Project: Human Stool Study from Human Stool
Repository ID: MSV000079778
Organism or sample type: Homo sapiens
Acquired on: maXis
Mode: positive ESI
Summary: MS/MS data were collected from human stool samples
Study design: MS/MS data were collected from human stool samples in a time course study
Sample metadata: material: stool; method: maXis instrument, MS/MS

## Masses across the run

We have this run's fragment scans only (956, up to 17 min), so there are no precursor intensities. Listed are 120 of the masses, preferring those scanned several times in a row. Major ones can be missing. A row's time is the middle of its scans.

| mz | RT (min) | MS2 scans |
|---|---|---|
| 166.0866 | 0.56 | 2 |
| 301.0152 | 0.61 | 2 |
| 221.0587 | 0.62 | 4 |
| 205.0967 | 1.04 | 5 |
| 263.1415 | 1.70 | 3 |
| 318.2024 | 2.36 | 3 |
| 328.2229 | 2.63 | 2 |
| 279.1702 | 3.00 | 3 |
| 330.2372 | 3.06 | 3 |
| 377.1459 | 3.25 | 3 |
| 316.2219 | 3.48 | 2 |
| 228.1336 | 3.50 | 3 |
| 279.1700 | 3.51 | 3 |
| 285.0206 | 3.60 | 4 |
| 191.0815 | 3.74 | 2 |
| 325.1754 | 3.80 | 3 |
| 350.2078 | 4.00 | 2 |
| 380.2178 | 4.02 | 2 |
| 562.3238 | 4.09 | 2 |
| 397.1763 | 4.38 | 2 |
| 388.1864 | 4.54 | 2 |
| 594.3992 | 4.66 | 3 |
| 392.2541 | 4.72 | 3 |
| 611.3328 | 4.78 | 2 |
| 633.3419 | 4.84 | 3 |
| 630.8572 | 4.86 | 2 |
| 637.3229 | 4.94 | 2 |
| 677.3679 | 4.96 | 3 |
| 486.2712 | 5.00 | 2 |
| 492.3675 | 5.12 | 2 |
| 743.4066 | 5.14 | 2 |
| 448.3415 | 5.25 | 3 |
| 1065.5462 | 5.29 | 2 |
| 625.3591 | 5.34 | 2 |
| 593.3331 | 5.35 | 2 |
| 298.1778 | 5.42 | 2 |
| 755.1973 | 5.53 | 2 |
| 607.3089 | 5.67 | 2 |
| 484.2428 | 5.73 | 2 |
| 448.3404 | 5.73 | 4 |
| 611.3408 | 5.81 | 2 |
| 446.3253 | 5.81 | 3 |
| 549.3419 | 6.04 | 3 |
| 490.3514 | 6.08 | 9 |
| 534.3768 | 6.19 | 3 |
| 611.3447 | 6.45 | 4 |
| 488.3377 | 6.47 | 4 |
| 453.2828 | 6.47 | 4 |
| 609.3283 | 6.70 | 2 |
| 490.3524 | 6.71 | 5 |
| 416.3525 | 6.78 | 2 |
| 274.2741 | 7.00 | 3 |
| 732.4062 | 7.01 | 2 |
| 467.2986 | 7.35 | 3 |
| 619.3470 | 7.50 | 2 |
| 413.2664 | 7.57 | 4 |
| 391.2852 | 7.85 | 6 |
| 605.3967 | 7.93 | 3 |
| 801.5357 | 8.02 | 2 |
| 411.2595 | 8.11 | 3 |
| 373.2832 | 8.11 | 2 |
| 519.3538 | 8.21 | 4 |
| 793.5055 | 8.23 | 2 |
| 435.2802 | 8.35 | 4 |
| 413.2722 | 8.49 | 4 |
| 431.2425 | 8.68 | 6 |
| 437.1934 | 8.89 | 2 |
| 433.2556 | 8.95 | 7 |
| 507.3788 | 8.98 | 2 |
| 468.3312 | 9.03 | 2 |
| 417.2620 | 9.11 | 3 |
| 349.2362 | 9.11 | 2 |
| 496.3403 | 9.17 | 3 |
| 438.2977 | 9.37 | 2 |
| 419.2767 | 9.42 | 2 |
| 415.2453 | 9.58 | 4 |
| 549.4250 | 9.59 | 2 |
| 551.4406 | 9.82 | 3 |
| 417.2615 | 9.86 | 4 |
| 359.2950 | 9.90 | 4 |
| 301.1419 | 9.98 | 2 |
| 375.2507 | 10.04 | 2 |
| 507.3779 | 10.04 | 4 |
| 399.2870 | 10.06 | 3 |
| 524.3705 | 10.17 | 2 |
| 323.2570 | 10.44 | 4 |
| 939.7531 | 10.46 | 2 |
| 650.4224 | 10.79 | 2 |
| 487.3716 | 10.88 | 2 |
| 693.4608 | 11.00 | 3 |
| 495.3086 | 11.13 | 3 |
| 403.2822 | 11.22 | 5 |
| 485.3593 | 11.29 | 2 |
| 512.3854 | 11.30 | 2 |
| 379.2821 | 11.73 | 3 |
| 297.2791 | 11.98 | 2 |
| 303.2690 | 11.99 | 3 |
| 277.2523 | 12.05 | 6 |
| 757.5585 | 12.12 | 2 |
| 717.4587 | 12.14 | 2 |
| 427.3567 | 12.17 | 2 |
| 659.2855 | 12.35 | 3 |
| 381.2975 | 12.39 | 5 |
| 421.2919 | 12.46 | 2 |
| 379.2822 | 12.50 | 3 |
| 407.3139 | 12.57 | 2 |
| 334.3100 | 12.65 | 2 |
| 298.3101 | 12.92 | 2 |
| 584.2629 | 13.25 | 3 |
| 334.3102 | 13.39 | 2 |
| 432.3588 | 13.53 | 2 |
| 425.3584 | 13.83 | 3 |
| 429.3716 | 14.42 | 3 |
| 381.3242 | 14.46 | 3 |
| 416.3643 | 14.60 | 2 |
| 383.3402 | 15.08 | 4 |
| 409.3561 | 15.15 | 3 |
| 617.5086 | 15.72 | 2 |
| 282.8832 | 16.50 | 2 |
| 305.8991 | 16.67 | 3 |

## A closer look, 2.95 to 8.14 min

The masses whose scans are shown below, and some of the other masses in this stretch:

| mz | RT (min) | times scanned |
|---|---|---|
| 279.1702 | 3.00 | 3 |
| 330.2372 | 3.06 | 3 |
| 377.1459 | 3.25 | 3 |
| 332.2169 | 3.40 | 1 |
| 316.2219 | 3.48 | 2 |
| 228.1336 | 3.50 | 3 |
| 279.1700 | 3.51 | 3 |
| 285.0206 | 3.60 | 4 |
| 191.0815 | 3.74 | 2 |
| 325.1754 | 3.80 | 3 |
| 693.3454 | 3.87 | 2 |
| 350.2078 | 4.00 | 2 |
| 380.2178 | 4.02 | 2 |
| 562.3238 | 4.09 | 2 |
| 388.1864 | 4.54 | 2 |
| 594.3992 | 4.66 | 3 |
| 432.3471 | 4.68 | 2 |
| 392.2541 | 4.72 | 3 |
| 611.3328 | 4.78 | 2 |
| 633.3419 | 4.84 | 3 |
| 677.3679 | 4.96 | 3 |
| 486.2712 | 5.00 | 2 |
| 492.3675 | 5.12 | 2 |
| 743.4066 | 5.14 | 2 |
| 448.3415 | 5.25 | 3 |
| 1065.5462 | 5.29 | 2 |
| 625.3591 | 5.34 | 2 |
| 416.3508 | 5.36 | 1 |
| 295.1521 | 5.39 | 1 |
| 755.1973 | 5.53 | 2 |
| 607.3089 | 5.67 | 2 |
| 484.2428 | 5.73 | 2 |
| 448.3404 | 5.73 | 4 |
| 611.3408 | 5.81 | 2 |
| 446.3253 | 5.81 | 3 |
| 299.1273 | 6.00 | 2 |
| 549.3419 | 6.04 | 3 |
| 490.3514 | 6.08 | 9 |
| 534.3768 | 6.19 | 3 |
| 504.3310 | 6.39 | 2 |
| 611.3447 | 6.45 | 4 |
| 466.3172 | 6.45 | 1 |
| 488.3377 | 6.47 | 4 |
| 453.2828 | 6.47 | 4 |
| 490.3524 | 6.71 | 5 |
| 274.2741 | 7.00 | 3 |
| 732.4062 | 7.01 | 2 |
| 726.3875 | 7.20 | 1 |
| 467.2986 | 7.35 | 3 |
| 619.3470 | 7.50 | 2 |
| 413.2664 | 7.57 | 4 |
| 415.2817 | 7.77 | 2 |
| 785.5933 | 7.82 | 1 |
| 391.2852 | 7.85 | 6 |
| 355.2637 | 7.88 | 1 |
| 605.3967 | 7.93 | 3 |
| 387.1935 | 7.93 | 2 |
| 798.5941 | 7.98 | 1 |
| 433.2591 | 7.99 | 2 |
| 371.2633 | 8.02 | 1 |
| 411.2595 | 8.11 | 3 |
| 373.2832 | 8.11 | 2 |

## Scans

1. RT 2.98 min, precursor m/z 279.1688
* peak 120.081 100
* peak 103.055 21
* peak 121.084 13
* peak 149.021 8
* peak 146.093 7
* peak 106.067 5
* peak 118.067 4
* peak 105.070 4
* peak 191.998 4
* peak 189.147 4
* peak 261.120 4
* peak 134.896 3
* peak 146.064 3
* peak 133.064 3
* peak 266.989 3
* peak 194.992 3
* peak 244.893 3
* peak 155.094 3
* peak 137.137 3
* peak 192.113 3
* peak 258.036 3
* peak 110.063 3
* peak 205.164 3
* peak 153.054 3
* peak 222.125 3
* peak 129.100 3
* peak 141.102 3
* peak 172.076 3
Likely formula C15H22N2O3 ([M+H]+, ion C15H23N2O3+). Class: Carboxylic acids and derivatives.
Peak assignments:
- 103.055 = C8H7+
- 105.070 = C8H9+
- 118.067 = C8H8N+
- 120.081 = C8H10N+

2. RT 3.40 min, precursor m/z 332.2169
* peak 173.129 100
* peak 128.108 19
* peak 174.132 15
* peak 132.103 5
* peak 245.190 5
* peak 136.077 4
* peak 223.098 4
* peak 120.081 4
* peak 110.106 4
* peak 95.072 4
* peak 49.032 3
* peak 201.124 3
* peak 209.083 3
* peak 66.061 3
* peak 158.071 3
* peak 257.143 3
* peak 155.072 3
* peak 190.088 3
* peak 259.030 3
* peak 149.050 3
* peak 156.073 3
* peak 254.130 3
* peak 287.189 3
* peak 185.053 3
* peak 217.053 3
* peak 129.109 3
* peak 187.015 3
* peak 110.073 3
Likely formula C15H29N3O5 ([M+H]+, ion C15H30N3O5+). Class: Carboxylic acids and derivatives.
Peak assignments:
- 128.108 = C7H14NO+
- 132.103 = C6H14NO2+
- 136.077 = C8H10NO+
- 173.129 = C8H17N2O2+

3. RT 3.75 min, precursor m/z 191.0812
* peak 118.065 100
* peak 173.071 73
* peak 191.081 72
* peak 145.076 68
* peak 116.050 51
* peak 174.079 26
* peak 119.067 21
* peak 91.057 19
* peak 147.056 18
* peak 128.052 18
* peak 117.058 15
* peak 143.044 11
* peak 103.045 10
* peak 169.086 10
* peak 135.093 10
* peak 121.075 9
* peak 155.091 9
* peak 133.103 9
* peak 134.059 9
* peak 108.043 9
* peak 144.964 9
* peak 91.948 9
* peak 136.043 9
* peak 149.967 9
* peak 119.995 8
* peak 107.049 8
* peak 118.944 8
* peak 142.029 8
Likely formula C10H10N2O2 ([M+H]+, ion C10H11N2O2+).
Peak assignments:
- 107.049 = C7H7O+
- 108.043 = C6H6NO+
- 116.050 = C8H6N+
- 118.065 = C8H8N+
- 121.075 = C7H9N2+
- 128.052 = C9H6N+
- 134.059 = C8H8NO+
- 135.093 = C8H11N2+
- 145.076 = C9H9N2+
- 147.056 = C8H7N2O+
- 173.071 = C10H9N2O+
- 191.081 = C10H11N2O2+ (precursor)

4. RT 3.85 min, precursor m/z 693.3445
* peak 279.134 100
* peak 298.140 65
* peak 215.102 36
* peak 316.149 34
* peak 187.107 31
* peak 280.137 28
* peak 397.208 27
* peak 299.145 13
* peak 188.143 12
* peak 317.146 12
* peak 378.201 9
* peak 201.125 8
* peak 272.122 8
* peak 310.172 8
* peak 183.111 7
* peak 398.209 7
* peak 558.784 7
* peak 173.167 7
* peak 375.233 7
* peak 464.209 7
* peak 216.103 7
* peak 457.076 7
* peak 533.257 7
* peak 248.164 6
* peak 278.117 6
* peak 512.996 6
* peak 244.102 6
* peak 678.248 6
Likely formula C32H48N6O11 ([M+H]+, ion C32H49N6O11+). Class: Polypeptides.
Peak assignments:
- 173.167 = C9H21N2O+
- 187.107 = C8H15N2O3+
- 188.143 = C13H18N+
- 201.125 = C9H17N2O3+
- 298.140 = C13H20N3O5+
- 310.172 = C10H24N5O6+
- 464.209 = C20H34NO11+
Chance of each structure for C32H48N6O11 [M+H]+:
- CC(C)C(NC(=O)C(N)CC(=O)O)C(=O)NC(C(=O)NC(C(=O)N1CCCC1C(=O)NC(Cc1ccc(O)cc1)C(=O)O)C(C)C)C(C)O (in silico) (0.20)
- none of these (0.80)

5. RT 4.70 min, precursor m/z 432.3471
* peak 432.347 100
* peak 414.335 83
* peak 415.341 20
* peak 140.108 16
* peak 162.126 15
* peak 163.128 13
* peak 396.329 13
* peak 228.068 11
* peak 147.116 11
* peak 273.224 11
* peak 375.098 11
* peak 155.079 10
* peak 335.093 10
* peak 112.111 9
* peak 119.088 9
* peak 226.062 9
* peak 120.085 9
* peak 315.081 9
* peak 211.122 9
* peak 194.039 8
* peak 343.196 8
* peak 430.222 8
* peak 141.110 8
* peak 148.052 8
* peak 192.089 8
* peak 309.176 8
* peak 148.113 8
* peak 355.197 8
Best ion formula, uncertain: C27H46NO3+.
Peak assignments:
- 112.111 = C7H14N+
- 140.108 = C8H14NO+
- 147.116 = C11H15+
- 148.113 = C10H14N+
- 273.224 = C19H29O+
- 396.329 = C27H42NO+
- 414.335 = C27H44NO2+
- 432.347 = C27H46NO3+ (precursor)

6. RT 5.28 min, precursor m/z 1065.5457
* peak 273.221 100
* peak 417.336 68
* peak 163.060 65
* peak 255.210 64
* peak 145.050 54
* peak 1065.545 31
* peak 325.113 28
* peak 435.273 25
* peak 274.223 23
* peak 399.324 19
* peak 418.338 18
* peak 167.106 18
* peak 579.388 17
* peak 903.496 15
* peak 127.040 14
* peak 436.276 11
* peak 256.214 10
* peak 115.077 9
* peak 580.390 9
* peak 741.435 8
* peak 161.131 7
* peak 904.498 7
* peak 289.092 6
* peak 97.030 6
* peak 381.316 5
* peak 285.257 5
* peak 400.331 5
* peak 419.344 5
The ion is C51H85O23+. Class: Steroids and steroid derivatives.
Peak assignments:
- 97.030 = C5H5O2+
- 115.077 = C6H11O2+
- 127.040 = C6H7O3+
- 145.050 = C6H9O4+
- 161.131 = C12H17+
- 163.060 = C6H11O5+
- 167.106 = C10H15O2+
- 255.210 = C19H27+
- 273.221 = C19H29O+
- 285.257 = C21H33+
- 289.092 = C12H17O8+
- 325.113 = C12H21O10+
- 381.316 = C27H41O+
- 399.324 = C27H43O2+
- 417.336 = C27H45O3+
- 903.496 = C45H75O18+
- 1065.545 = C51H85O23+ (precursor)

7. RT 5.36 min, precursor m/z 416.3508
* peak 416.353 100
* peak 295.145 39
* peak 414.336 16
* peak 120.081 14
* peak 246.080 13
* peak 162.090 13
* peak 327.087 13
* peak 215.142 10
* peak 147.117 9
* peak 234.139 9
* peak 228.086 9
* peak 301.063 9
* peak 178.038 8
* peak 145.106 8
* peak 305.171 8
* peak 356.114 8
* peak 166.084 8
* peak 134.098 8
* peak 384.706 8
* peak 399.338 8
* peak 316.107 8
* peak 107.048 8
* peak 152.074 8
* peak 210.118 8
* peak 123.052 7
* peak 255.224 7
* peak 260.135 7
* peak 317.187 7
Best ion formula, uncertain: C27H46NO2+. This scan alone may not settle the call.

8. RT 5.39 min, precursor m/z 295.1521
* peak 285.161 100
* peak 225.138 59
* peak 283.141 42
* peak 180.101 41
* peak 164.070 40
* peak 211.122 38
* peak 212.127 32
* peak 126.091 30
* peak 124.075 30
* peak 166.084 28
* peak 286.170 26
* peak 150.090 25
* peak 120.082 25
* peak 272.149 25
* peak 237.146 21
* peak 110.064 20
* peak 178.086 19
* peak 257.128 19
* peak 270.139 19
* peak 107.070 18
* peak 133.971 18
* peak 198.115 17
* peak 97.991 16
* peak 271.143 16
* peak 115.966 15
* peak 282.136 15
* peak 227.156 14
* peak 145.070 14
Fragments with one fitting formula: 107.070 C4H11O3+.

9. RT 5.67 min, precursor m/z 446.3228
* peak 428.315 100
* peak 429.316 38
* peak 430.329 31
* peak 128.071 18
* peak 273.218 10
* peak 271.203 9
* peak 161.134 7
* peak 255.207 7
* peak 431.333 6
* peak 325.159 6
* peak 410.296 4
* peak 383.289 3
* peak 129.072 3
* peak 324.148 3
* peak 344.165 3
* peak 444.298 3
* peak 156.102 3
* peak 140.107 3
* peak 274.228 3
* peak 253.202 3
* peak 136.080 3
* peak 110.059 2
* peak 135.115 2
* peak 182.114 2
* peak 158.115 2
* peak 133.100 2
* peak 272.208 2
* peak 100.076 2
The ion is C27H44NO4+. Class: Steroids and steroid derivatives.
Peak assignments:
- 128.071 = C6H10NO2+
- 161.134 = C12H17+
- 271.203 = C19H27O+
- 428.315 = C27H42NO3+

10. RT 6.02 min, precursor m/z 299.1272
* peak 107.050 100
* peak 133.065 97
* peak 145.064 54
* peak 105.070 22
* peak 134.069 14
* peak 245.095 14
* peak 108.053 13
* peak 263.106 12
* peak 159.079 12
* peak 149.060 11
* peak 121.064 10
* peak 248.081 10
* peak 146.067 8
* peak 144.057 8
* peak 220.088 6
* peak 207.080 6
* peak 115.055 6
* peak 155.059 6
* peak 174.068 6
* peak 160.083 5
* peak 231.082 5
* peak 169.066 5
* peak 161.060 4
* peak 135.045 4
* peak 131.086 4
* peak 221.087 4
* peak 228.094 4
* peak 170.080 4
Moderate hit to Enterolactone, O=C1OCC(Cc2cccc(O)c2)C1Cc1cccc(O)c1; C18H18O4 as [M+H]+. The formula is firmer than the structure. (Lignans, neolignans and related compounds / Furanoid lignans).
Peak assignments:
- 105.070 = C8H9+
- 107.050 = C7H7O+
- 115.055 = C9H7+
- 121.064 = C8H9O+
- 133.065 = C9H9O+
- 145.064 = C10H9O+
- 149.060 = C9H9O2+
- 159.079 = C11H11O+
- 161.060 = C10H9O2+
- 231.082 = C17H11O+
- 245.095 = C18H13O+

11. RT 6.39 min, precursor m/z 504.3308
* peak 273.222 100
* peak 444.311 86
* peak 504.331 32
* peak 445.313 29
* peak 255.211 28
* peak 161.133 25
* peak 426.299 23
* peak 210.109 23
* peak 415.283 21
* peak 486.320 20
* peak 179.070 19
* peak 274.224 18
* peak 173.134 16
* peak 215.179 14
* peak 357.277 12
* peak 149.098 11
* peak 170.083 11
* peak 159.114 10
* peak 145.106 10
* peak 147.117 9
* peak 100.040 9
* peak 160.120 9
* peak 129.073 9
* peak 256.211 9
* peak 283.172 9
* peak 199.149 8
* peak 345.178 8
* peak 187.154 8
Likely formula C29H45NO6 ([M+H]+, ion C29H46NO6+). Class: Steroids and steroid derivatives.
Peak assignments:
- 100.040 = C4H6NO2+
- 147.117 = C11H15+
- 149.098 = C10H13O+
- 161.133 = C12H17+
- 170.083 = C8H12NO3+
- 173.134 = C13H17+
- 179.070 = C10H11O3+
- 199.149 = C15H19+
- 215.179 = C16H23+
- 255.211 = C19H27+
- 273.222 = C19H29O+
- 283.172 = C19H23O2+
- 357.277 = C24H37O2+
- 415.283 = C26H39O4+
- 426.299 = C27H40NO3+
- 444.311 = C27H42NO4+
- 486.320 = C29H44NO5+
- 504.331 = C29H46NO6+ (precursor)
Chance of each structure for C29H45NO6 [M+H]+:
- CC(=O)OC1CC(C(=O)O)CNC12OC1CC3C4CCC5CC(O)CCC5(C)C4CCC3(C)C1C2C (in silico) (0.11)
- none of these (0.89)

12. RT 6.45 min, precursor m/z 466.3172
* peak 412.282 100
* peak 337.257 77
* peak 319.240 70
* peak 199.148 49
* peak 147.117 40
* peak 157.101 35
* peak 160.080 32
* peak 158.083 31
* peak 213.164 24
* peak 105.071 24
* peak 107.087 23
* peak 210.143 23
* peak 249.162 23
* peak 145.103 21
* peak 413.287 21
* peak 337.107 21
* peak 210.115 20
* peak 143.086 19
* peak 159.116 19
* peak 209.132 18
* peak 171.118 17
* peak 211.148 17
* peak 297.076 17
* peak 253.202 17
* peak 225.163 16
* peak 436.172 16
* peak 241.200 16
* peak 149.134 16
glycocholic acid, CC(CCC(=O)NCC(=O)O)C1CCC2C3C(O)CC4CC(O)CCC4(C)C3CC(O)C12C or a close isomer (C26H43NO6, [M+H]+). Class: Steroids and steroid derivatives.
Peak assignments:
- 105.071 = C8H9+
- 107.087 = C8H11+
- 143.086 = C11H11+
- 145.103 = C11H13+
- 147.117 = C11H15+
- 149.134 = C11H17+
- 157.101 = C12H13+
- 158.083 = C7H12NO3+
- 159.116 = C12H15+
- 171.118 = C13H15+
- 199.148 = C15H19+
- 209.132 = C16H17+
- 210.115 = C11H16NO3+
- 211.148 = C16H19+
- 213.164 = C16H21+
- 225.163 = C17H21+
- 249.162 = C19H21+
- 319.240 = C24H31+
Chance of each structure for C26H43NO6 [M+H]+:
- glycocholic acid, CC(CCC(=O)NCC(=O)O)C1CCC2C3C(O)CC4CC(O)CCC4(C)C3CC(O)C12C (0.48)
- CC(CCC(=O)NCC(=O)O)C1CCC2C3(O)CCC4CC(O)CCC4(C)C3CC(O)C12C (0.06)
- CC(CCC(=O)O)C1CCC2C3C(O)CC4CC(O)CC(C(=O)CN)C4(C)C3CC(O)C12C (0.04)
- none of these (0.42)

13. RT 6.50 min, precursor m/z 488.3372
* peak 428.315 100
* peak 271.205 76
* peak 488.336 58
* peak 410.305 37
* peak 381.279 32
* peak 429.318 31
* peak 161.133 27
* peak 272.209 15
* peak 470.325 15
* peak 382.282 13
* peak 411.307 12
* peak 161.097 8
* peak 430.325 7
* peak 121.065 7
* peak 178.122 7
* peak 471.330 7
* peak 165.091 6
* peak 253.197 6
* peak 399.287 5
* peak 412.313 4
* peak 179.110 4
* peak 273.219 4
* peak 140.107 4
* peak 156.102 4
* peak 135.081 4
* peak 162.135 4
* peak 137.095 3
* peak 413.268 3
Likely formula C29H45NO5 ([M+H]+, ion C29H46NO5+). Class: Steroids and steroid derivatives.
Peak assignments:
- 121.065 = C8H9O+
- 161.097 = C11H13O+
- 161.133 = C12H17+
- 165.091 = C10H13O2+
- 178.122 = C11H16NO+
- 253.197 = C19H25+
- 271.205 = C19H27O+
- 381.279 = C26H37O2+
- 399.287 = C26H39O3+
- 410.305 = C27H40NO2+
- 428.315 = C27H42NO3+
- 470.325 = C29H44NO4+
- 488.336 = C29H46NO5+ (precursor)

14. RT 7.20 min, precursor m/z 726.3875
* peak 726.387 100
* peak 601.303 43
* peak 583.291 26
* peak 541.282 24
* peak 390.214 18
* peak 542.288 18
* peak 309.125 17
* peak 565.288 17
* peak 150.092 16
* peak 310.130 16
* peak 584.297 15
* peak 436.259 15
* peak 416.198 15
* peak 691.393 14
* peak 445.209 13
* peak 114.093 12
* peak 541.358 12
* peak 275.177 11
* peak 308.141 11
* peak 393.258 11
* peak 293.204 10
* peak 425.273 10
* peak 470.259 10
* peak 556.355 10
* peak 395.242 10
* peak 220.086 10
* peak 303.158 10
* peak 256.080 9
Candidate ion formulas, none certain: C37H60NO11S+, score 0.15.

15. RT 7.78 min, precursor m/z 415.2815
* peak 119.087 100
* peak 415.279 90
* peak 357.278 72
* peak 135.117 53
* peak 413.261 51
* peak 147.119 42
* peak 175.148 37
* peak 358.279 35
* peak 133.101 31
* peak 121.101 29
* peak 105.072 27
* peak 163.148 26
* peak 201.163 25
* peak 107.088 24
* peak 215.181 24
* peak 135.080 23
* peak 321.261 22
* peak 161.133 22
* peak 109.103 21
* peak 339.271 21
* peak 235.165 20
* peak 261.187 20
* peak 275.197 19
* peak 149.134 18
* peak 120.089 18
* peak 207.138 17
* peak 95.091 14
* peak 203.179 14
The ion is C24H40NaO4+. Class: Steroids and steroid derivatives.
Peak assignments:
- 105.072 = C8H9+
- 119.087 = C9H11+
- 121.101 = C9H13+
- 147.119 = C11H15+
- 149.134 = C11H17+
- 161.133 = C12H17+
- 175.148 = C13H19+
- 215.181 = C16H23+
- 235.165 = C13H24NaO2+
- 261.187 = C17H25O2+
- 275.197 = C16H28NaO2+
- 321.261 = C24H33+
- 339.271 = C24H35O+
- 415.279 = C24H40NaO4+ (precursor)

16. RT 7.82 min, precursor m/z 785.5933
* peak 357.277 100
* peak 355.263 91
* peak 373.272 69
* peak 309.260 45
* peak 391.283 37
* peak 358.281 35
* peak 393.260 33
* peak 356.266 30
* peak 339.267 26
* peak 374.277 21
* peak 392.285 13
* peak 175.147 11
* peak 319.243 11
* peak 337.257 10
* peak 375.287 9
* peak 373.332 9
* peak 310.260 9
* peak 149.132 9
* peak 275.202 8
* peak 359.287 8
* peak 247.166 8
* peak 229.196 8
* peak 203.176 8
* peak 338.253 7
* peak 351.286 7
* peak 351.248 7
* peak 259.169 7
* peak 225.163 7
Best ion formula, uncertain: C48H81O8+.
Peak assignments:
- 149.132 = C11H17+
- 175.147 = C13H19+
- 225.163 = C17H21+
- 229.196 = C17H25+
- 259.169 = C17H23O2+
- 275.202 = C18H27O2+
- 309.260 = C23H33+
- 319.243 = C24H31+
- 339.267 = C24H35O+
- 351.286 = C22H39O3+
- 355.263 = C24H35O2+
- 357.277 = C24H37O2+
- 373.272 = C24H37O3+
- 373.332 = C22H45O4+
- 375.287 = C24H39O3+
- 391.283 = C24H39O4+

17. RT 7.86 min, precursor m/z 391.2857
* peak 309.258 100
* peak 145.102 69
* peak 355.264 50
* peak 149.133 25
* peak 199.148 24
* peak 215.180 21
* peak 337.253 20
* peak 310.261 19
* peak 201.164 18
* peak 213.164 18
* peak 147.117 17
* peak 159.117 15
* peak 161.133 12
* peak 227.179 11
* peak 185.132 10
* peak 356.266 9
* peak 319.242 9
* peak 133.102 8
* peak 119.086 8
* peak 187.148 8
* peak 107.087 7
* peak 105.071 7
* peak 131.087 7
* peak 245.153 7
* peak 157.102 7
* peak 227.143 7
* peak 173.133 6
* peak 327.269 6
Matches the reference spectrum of 12-Ketolithocholic acid. Formula C24H38O4, ion [M+H]+, structure CC(CCC(=O)O)C1CCC2C3CCC4CC(O)CCC4(C)C3CC(=O)C12C. Belongs to Steroids and steroid derivatives.
Peak assignments:
- 105.071 = C8H9+
- 107.087 = C8H11+
- 119.086 = C9H11+
- 131.087 = C10H11+
- 133.102 = C10H13+
- 145.102 = C11H13+
- 147.117 = C11H15+
- 149.133 = C11H17+
- 157.102 = C12H13+
- 159.117 = C12H15+
- 161.133 = C12H17+
- 173.133 = C13H17+
- 185.132 = C14H17+
- 187.148 = C14H19+
- 199.148 = C15H19+
- 201.164 = C15H21+
- 213.164 = C16H21+
- 215.180 = C16H23+
- 227.179 = C17H23+
- 245.153 = C16H21O2+
- 309.258 = C23H33+
- 319.242 = C24H31+
- 327.269 = C23H35O+
- 337.253 = C24H33O+
- 355.264 = C24H35O2+

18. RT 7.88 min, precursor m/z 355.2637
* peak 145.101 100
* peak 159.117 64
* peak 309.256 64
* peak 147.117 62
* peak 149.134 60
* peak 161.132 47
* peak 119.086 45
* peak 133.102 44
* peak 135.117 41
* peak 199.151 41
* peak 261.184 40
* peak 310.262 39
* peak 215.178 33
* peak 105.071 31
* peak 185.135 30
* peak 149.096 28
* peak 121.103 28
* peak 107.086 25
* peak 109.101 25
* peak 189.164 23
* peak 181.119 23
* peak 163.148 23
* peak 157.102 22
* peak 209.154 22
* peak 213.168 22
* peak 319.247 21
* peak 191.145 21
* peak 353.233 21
Comes out with scan 17, and the two masses fit one molecule, C24H38O4, as [M+H]+ there and [M+H-2H2O]+ here. The ion is then C24H35O2+.
Peak assignments:
- 105.071 = C8H9+
- 107.086 = C8H11+
- 109.101 = C8H13+
- 119.086 = C9H11+
- 121.103 = C9H13+
- 133.102 = C10H13+
- 135.117 = C10H15+
- 145.101 = C11H13+
- 147.117 = C11H15+
- 149.096 = C10H13O+
- 149.134 = C11H17+
- 157.102 = C12H13+
- 159.117 = C12H15+
- 161.132 = C12H17+
- 163.148 = C12H19+
- 185.135 = C14H17+
- 189.164 = C14H21+
- 191.145 = C13H19O+
- 209.154 = C13H21O2+
- 215.178 = C16H23+
- 261.184 = C17H25O2+
- 309.256 = C23H33+

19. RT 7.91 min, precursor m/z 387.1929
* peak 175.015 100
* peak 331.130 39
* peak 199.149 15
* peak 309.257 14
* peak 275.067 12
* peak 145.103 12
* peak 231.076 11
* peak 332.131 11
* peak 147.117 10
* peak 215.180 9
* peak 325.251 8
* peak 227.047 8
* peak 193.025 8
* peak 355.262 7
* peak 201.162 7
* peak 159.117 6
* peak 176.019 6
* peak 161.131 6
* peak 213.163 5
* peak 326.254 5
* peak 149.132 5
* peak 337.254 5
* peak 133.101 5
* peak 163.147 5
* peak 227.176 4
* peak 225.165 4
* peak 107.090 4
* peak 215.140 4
Best ion formula, uncertain: C19H32O6P+.
Peak assignments:
- 133.101 = C10H13+
- 145.103 = C11H13+
- 147.117 = C11H15+
- 149.132 = C11H17+
- 159.117 = C12H15+
- 161.131 = C12H17+
- 163.147 = C12H19+
- 175.015 = C6H8O4P+
- 193.025 = C6H10O5P+
- 199.149 = C15H19+
- 201.162 = C15H21+
- 213.163 = C16H21+
- 215.180 = C16H23+
- 225.165 = C17H21+
- 227.047 = C10H12O4P+
- 231.076 = C10H16O4P+
- 275.067 = C11H16O6P+
- 331.130 = C15H24O6P+
Chance of each structure for C19H31O6P [M+H]+:
- CC(C)(C)c1ccc(OP2(=O)OCC(CO)(CO)CO2)c(C(C)(C)C)c1 (in silico) (0.18)
- none of these (0.82)

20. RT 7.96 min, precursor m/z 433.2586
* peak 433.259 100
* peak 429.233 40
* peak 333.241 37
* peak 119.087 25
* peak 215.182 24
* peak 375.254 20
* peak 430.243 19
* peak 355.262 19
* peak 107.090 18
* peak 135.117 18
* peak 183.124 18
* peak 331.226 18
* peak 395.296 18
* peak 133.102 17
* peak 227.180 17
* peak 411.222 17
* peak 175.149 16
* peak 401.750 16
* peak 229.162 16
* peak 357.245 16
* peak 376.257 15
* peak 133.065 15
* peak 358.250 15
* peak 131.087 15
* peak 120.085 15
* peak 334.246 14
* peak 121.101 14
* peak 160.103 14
Best ion formula, uncertain: C25H37O6+.
Peak assignments:
- 119.087 = C9H11+
- 121.101 = C9H13+
- 131.087 = C10H11+
- 133.065 = C9H9O+
- 133.102 = C10H13+
- 135.117 = C10H15+
- 175.149 = C13H19+
- 215.182 = C16H23+
- 227.180 = C17H23+
- 331.226 = C21H31O3+
- 333.241 = C21H33O3+
- 355.262 = C24H35O2+
- 357.245 = C23H33O3+
- 375.254 = C23H35O4+
- 433.259 = C25H37O6+ (precursor)

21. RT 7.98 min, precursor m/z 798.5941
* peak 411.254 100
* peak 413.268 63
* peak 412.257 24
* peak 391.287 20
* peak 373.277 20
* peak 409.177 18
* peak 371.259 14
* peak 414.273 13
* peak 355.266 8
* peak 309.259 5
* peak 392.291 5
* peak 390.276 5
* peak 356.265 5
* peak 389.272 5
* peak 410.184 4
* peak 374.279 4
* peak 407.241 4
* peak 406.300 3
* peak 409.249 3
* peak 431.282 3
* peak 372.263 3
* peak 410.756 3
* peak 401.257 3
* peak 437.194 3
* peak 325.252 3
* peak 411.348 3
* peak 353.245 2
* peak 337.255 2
Best ion formula, uncertain: C48H80NO8+. This ion alone may not settle the call.
Peak assignments:
- 309.259 = C23H33+
- 355.266 = C24H35O2+
- 371.259 = C24H35O3+
- 373.277 = C24H37O3+
- 391.287 = C24H39O4+
- 409.177 = C28H25O3+
- 411.254 = C26H35O4+
- 413.268 = C26H37O4+

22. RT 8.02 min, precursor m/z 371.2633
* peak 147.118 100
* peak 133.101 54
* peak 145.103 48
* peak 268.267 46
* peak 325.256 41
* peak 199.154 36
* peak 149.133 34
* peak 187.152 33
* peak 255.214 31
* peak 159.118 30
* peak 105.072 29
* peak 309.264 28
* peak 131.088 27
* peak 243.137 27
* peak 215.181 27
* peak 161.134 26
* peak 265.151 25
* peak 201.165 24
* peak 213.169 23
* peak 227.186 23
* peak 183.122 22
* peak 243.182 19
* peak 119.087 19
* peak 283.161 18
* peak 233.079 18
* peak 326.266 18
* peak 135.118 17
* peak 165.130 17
Candidate ion formulas, none certain: C21H39O3S+, score 0.16. Precursor loses CH2O2 to 325.256. Fragments with one fitting formula: 165.130 C11H17O+, 135.118 C10H15+.

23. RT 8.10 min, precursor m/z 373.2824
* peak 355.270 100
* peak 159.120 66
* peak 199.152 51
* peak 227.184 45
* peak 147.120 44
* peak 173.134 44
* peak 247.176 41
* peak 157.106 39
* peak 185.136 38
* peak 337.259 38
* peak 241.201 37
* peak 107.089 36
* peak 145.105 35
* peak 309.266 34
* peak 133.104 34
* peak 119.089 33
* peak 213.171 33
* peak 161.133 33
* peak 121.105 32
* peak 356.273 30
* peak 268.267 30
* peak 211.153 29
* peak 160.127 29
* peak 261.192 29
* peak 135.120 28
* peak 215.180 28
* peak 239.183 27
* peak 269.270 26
Precursor loses CH2O2 + H2O to 309.266.

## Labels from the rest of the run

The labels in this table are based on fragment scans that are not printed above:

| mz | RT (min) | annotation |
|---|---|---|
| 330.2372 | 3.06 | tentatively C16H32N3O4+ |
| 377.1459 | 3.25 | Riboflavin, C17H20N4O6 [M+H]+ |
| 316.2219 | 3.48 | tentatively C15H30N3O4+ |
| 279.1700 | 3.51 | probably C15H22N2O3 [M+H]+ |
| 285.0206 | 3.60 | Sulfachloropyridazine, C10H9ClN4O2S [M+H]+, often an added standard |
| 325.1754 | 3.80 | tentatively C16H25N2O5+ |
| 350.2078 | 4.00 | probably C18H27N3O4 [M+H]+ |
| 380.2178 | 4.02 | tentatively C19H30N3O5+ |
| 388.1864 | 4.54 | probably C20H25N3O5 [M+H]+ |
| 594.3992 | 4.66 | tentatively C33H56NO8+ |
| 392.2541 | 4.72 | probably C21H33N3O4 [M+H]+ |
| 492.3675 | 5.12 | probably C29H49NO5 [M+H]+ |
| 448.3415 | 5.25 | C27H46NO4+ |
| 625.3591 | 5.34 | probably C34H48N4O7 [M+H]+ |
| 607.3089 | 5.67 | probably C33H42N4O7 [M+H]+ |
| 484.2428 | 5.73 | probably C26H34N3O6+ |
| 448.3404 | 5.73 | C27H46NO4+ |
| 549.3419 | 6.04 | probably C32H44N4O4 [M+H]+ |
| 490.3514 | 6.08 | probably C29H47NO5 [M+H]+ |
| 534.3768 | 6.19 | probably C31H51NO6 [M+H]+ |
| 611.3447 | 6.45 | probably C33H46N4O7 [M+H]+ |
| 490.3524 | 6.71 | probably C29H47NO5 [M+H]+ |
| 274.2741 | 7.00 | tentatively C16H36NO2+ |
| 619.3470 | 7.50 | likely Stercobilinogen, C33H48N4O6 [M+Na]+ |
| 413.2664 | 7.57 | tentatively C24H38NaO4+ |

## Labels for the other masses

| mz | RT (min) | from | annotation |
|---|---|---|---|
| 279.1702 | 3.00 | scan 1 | probably C15H22N2O3 [M+H]+ |
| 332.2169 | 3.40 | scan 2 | probably C15H29N3O5 [M+H]+ |
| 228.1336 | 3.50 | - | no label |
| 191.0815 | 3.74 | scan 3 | probably C10H10N2O2 [M+H]+ |
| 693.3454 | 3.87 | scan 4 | probably C32H48N6O11 [M+H]+ |
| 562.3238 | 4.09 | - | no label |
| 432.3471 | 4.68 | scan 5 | tentatively C27H46NO3+ |
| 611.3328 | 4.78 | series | probably an ethoxylated polymer, one of a series with steps of C2H4O |
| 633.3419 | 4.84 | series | probably an ethoxylated polymer, one of a series with steps of C2H4O |
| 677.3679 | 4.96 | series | probably an ethoxylated polymer, one of a series with steps of C2H4O |
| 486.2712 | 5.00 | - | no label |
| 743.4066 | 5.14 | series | probably an ethoxylated polymer, one of a series with steps of C2H4O |
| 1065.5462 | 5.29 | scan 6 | C51H85O23+ |
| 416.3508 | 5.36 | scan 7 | tentatively C27H46NO2+ |
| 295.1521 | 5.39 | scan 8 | no label |
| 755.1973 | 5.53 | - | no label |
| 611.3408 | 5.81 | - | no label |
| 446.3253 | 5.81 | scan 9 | C27H44NO4+ |
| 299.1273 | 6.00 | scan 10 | tentatively Enterolactone or an isomer, C18H18O4 [M+H]+ |
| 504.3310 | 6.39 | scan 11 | probably C29H45NO6 [M+H]+ |
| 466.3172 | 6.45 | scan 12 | glycocholic acid or an isomer, C26H43NO6 [M+H]+ |
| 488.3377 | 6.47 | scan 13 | probably C29H45NO5 [M+H]+ |
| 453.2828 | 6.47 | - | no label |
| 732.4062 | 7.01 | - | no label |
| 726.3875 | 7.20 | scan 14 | no label |
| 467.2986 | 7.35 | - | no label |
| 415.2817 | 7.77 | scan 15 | C24H40NaO4+ |
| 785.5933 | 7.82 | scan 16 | tentatively C48H81O8+ |
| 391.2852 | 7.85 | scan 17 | putatively 12-Ketolithocholic acid, C24H38O4 [M+H]+ |
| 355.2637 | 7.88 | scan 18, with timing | probably [M+H-2H2O]+ of the molecule that gives 391.2852 (putatively 12-Ketolithocholic acid) |
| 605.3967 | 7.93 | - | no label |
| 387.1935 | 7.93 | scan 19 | tentatively C19H32O6P+ |
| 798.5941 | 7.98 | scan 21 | tentatively C48H80NO8+ |
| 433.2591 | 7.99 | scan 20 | tentatively C25H37O6+ |
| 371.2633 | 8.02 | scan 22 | no label |
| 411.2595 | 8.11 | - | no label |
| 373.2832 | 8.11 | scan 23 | no label |

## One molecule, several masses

- At 7.85 min, 2 masses probably come from one molecule, putatively 12-Ketolithocholic acid (C24H38O4): 391.2852 [M+H]+ and 355.2637 [M+H-2H2O]+.